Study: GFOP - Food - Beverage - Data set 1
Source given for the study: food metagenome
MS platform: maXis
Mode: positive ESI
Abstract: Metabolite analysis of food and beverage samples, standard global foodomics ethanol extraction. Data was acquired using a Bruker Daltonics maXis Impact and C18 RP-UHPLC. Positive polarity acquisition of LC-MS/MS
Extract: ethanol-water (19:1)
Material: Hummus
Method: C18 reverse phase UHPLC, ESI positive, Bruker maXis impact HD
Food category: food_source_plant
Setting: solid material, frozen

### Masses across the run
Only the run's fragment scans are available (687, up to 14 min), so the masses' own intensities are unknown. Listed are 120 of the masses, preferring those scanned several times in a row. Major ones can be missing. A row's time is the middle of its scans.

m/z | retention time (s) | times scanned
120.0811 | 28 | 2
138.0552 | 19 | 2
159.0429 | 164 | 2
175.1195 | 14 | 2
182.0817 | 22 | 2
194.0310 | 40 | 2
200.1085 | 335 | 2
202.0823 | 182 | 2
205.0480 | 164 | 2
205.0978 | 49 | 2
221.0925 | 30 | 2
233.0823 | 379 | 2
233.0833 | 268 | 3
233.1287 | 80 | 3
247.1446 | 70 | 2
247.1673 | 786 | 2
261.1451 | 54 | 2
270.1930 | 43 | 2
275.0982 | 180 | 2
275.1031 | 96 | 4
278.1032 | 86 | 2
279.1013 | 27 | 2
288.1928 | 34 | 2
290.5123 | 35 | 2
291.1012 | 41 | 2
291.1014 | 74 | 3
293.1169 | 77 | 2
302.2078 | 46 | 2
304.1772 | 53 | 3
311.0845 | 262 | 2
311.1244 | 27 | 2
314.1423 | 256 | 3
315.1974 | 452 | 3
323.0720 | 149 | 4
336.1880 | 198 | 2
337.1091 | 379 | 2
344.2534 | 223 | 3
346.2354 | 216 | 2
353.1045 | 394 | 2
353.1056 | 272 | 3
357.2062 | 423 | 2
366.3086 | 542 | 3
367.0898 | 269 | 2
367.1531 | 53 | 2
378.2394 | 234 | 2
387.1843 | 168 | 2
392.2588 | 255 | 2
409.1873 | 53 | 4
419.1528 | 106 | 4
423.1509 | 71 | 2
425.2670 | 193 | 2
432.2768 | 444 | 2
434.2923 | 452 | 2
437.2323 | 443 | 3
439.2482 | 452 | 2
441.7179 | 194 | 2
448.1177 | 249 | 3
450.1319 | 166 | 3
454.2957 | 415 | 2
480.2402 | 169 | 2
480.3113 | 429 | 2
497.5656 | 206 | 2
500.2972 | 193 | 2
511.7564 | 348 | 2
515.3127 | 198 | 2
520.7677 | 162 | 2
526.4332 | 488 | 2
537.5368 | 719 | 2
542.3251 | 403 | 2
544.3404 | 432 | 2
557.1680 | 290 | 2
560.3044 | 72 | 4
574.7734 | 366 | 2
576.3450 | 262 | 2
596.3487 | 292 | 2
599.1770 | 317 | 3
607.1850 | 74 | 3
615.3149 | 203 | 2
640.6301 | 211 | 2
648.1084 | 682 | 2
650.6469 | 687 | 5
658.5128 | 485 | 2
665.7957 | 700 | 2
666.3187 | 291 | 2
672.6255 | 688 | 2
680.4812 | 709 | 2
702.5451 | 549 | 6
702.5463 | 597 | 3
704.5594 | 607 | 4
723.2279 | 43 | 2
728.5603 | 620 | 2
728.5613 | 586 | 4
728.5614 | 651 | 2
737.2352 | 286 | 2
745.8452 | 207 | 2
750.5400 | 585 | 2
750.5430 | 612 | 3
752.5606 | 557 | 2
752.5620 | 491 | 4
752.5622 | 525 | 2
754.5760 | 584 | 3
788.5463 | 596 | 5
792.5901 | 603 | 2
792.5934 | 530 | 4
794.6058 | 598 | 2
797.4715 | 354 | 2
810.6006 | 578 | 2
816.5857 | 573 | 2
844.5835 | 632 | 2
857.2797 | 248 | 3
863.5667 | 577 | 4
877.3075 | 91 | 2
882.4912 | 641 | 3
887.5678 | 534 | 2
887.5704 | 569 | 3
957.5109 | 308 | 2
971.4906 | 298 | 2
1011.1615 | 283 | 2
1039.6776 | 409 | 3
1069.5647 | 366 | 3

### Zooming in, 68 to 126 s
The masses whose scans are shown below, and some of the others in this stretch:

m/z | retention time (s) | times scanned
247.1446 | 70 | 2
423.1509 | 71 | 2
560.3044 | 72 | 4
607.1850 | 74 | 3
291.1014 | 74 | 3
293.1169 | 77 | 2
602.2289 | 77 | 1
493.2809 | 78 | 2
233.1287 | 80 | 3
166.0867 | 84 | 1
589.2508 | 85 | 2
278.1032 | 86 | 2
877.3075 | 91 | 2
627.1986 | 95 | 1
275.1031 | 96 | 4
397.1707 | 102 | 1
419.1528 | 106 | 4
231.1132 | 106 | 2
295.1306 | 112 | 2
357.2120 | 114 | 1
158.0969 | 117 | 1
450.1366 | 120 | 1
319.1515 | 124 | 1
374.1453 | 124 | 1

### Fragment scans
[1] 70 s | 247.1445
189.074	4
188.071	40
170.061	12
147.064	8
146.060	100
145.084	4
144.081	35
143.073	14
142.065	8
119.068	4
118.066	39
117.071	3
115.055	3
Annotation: The ion is C14H19N2O2+. Estimated probability 1.00. Class: Carboxylic acids and derivatives.

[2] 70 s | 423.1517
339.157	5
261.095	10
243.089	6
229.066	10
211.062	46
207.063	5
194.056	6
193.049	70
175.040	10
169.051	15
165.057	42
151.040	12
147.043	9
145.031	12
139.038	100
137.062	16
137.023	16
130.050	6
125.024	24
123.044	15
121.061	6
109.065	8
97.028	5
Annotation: [M+H]+ of lamalbid (C17H26O12); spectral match. COC(=O)C1=COC(OC2OC(CO)C(O)C(O)C2O)C2C1C(O)C(O)C2(C)O No standard was run, so an isomer is possible. Compound class: Prenol lipids.

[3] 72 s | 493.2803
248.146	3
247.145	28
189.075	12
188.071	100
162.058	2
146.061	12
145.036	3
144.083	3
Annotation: The ion is C28H37N4O4+. Estimated probability 0.99.

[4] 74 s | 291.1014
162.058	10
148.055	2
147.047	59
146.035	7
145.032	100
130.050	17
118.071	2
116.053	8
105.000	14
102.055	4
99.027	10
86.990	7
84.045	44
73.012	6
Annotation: The ion is C11H19N2O5S+. Estimated probability 1.00. Class: Carboxylic acids and derivatives.

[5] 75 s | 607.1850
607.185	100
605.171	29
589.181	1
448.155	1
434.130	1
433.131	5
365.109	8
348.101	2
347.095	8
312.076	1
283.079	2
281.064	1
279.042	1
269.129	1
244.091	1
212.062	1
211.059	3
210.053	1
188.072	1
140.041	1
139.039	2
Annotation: The ion is C23H36NaO17+. This ion alone may not settle the call.

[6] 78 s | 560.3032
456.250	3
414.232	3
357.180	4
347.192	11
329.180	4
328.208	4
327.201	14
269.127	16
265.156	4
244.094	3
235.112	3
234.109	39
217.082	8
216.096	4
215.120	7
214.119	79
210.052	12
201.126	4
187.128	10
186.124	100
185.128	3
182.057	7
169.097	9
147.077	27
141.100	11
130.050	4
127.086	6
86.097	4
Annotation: C23H42N7O9+; most likely C23H41N7O9 as [M+H]+. No structure assigned. Estimated probability 0.77. Class: Carboxylic acids and derivatives.

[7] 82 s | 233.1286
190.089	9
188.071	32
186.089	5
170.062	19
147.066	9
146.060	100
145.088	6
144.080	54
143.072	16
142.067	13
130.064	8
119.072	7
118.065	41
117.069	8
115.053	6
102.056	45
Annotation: Losses from the precursor: C2H7N to 188.071. [M+H]+ of C13H16N2O2; best candidate, uncertain: 2-(dimethylamino)-3-(1H-indol-3-yl)propanoic acid, CN(C)C(Cc1c[nH]c2ccccc12)C(=O)O. Estimated probability 0.64. Class: Indoles and derivatives.
Structure candidates for C13H16N2O2 [M+H]+, most likely first: 64% 2-(dimethylamino)-3-(1H-indol-3-yl)propanoic acid, CN(C)C(Cc1c[nH]c2ccccc12)C(=O)O | 36% none of these

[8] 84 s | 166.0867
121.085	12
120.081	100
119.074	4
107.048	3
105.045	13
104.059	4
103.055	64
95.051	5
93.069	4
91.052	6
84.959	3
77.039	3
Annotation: C9H11NO2, seen as [M+H]+. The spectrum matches Phenylalanine, NC(Cc1ccccc1)C(=O)O (MSI level 2). Class: Carboxylic acids and derivatives.

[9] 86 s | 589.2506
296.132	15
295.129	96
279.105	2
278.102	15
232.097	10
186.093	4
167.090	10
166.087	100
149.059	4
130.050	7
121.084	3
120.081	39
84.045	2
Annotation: The ion is C28H37N4O10+. Estimated probability 1.00. Class: Carboxylic acids and derivatives.

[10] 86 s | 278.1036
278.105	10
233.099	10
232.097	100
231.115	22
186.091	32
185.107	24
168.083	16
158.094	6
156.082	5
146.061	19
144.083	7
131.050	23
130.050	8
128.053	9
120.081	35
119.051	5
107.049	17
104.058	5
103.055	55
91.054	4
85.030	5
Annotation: C14H16NO5+; most likely C14H15NO5 as [M+H]+. No structure assigned. Estimated probability 0.96. Class: Carboxylic acids and derivatives.
Structure candidates, most likely first: 15% O=C(O)C1CCC(=O)N1C(Cc1ccccc1)C(=O)O as [M+H]+ (in silico) | 8% O=C(O)C1CC(=O)N(C(Cc2ccccc2)C(=O)O)C1 as [M+H]+ | 3% 2-[[(1R)-1-carboxy-2-phenylethyl]amino]pentanedioic acid, O=C(O)CCC(NC(Cc1ccccc1)C(=O)O)C(=O)O as [M+H-H2O]+ | 74% none of these

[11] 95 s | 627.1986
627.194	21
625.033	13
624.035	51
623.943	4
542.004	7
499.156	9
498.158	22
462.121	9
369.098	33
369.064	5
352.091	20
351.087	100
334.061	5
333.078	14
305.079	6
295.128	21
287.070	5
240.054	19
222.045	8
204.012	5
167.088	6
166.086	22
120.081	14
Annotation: Losses from the precursor: C5H7NO3 to 498.158. Small ions: 120.081 C8H10N+. No formula scored well. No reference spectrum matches.

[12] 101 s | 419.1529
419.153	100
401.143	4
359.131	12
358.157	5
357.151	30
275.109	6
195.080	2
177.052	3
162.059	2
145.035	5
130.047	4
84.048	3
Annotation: C16H28NaO11+; most likely C16H28O11 as [M+Na]+. No structure assigned. Estimated probability 0.94.
Structure candidates for C16H28O11 [M+Na]+, most likely first: 10% CC(O)C(C)OC1OC(COC(=O)CC(C)(O)CC(=O)O)C(O)C(O)C1O (in silico) | 90% none of these

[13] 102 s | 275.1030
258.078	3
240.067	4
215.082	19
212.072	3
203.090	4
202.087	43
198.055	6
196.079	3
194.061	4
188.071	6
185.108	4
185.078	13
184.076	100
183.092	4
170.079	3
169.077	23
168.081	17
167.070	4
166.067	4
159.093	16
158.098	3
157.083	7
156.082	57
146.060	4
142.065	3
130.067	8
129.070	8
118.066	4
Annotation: Losses from the precursor: C2H4O2 to 215.082. Small ions: 156.082 C11H10N+. Tentative formulas, best first: C14H15N2O4+, score 0.82. The first would be C14H14N2O4 as [M+H]+. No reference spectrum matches.

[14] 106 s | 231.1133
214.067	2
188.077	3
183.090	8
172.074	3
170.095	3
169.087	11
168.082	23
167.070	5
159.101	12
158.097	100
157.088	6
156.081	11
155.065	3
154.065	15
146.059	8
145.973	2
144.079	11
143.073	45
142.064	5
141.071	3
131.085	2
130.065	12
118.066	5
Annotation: Putatively Tetrahydroharman-3-carboxylic acid (C13H14N2O2, [M+H]+): CC1NC(C(=O)O)Cc2c1[nH]c1ccccc21. Class: Harmala alkaloids.

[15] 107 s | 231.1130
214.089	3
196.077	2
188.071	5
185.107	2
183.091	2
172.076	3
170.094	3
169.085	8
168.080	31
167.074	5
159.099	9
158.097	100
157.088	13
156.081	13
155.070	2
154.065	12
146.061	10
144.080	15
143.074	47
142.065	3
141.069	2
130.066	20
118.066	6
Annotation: Tetrahydroharman-3-carboxylic acid, C13H14N2O2, [M+H]+, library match (level 2). SMILES CC1NC(C(=O)O)Cc2c1[nH]c1ccccc21. Compound class: Harmala alkaloids.

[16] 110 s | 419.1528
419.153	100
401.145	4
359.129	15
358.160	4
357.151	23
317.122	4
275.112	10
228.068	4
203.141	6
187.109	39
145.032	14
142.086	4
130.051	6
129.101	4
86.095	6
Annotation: Losses from the precursor: C2H4O2 to 359.129. Small ions: 130.051 C5H8NO3+. Tentative formulas, best first: C22H25ClFN2O3+, score 0.51; C20H21F2N4O4+, score 0.43. The first would be C22H24ClFN2O3 as [M+H]+. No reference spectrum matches.

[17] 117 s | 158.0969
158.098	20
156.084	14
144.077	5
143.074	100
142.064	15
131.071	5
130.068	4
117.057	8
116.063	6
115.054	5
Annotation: C11H12N+; most likely C11H11N as [M+H]+. No structure assigned. Estimated probability 0.79.

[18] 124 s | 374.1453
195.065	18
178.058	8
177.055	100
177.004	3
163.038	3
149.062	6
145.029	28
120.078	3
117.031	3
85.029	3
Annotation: [M+NH4]+ of C16H20O9; a weak lead is COc1cc(C=CC(=O)O)ccc1OC1OC(CO)C(O)C(O)C1O or something close to it. Estimated probability 0.53. Class: Organooxygen compounds.
Structure candidates for C16H20O9 [M+NH4]+, most likely first: 48% COc1cc(C=CC(=O)O)ccc1OC1OC(CO)C(O)C(O)C1O | 12% Feruloyl Hexoside, COc1cc(C=CC(=O)OC2OC(CO)C(O)C(O)C2O)ccc1O | 40% none of these

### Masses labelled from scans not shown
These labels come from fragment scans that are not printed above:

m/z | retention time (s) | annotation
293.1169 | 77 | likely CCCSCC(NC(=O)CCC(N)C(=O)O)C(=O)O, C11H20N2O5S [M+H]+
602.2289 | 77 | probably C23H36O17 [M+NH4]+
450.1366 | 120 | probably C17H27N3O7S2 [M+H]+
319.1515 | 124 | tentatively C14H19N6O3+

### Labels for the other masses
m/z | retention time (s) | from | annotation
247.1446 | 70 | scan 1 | C14H19N2O2+
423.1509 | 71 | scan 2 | putatively lamalbid or an isomer, C17H26O12 [M+H]+
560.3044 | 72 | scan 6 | probably C23H41N7O9 [M+H]+
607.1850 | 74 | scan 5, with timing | probably [M+Na]+ of the molecule that gives 602.2289 (C23H36O17)
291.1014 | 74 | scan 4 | C11H19N2O5S+
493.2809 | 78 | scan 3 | C28H37N4O4+
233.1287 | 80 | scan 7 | tentatively 2-(dimethylamino)-3-(1H-indol-3-yl)propanoic acid, C13H16N2O2 [M+H]+
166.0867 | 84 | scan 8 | putatively Phenylalanine, C9H11NO2 [M+H]+
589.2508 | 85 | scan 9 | C28H37N4O10+
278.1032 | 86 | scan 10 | probably C14H15NO5 [M+H]+
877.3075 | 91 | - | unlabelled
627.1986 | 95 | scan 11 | unlabelled
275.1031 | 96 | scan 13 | unlabelled
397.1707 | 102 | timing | probably [M+H]+ of the molecule that gives 419.1528 (C16H28O11)
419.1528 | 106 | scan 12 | probably C16H28O11 [M+Na]+
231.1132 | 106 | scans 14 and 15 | putatively Tetrahydroharman-3-carboxylic acid, C13H14N2O2 [M+H]+
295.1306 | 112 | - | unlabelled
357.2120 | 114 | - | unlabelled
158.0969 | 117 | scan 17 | probably C11H11N [M+H]+
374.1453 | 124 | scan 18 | tentatively COc1cc(C=CC(=O)O)ccc1OC1OC(CO)C(O)C(O)C1O or an isomer, C16H20O9 [M+NH4]+

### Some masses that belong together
- At 77 s, 2 masses probably come from one molecule, C23H36O17: 602.2289 [M+NH4]+ and 607.1850 [M+Na]+.
- At 106 s, 2 masses probably come from one molecule, C16H28O11: 419.1528 [M+Na]+ and 397.1707 [M+H]+.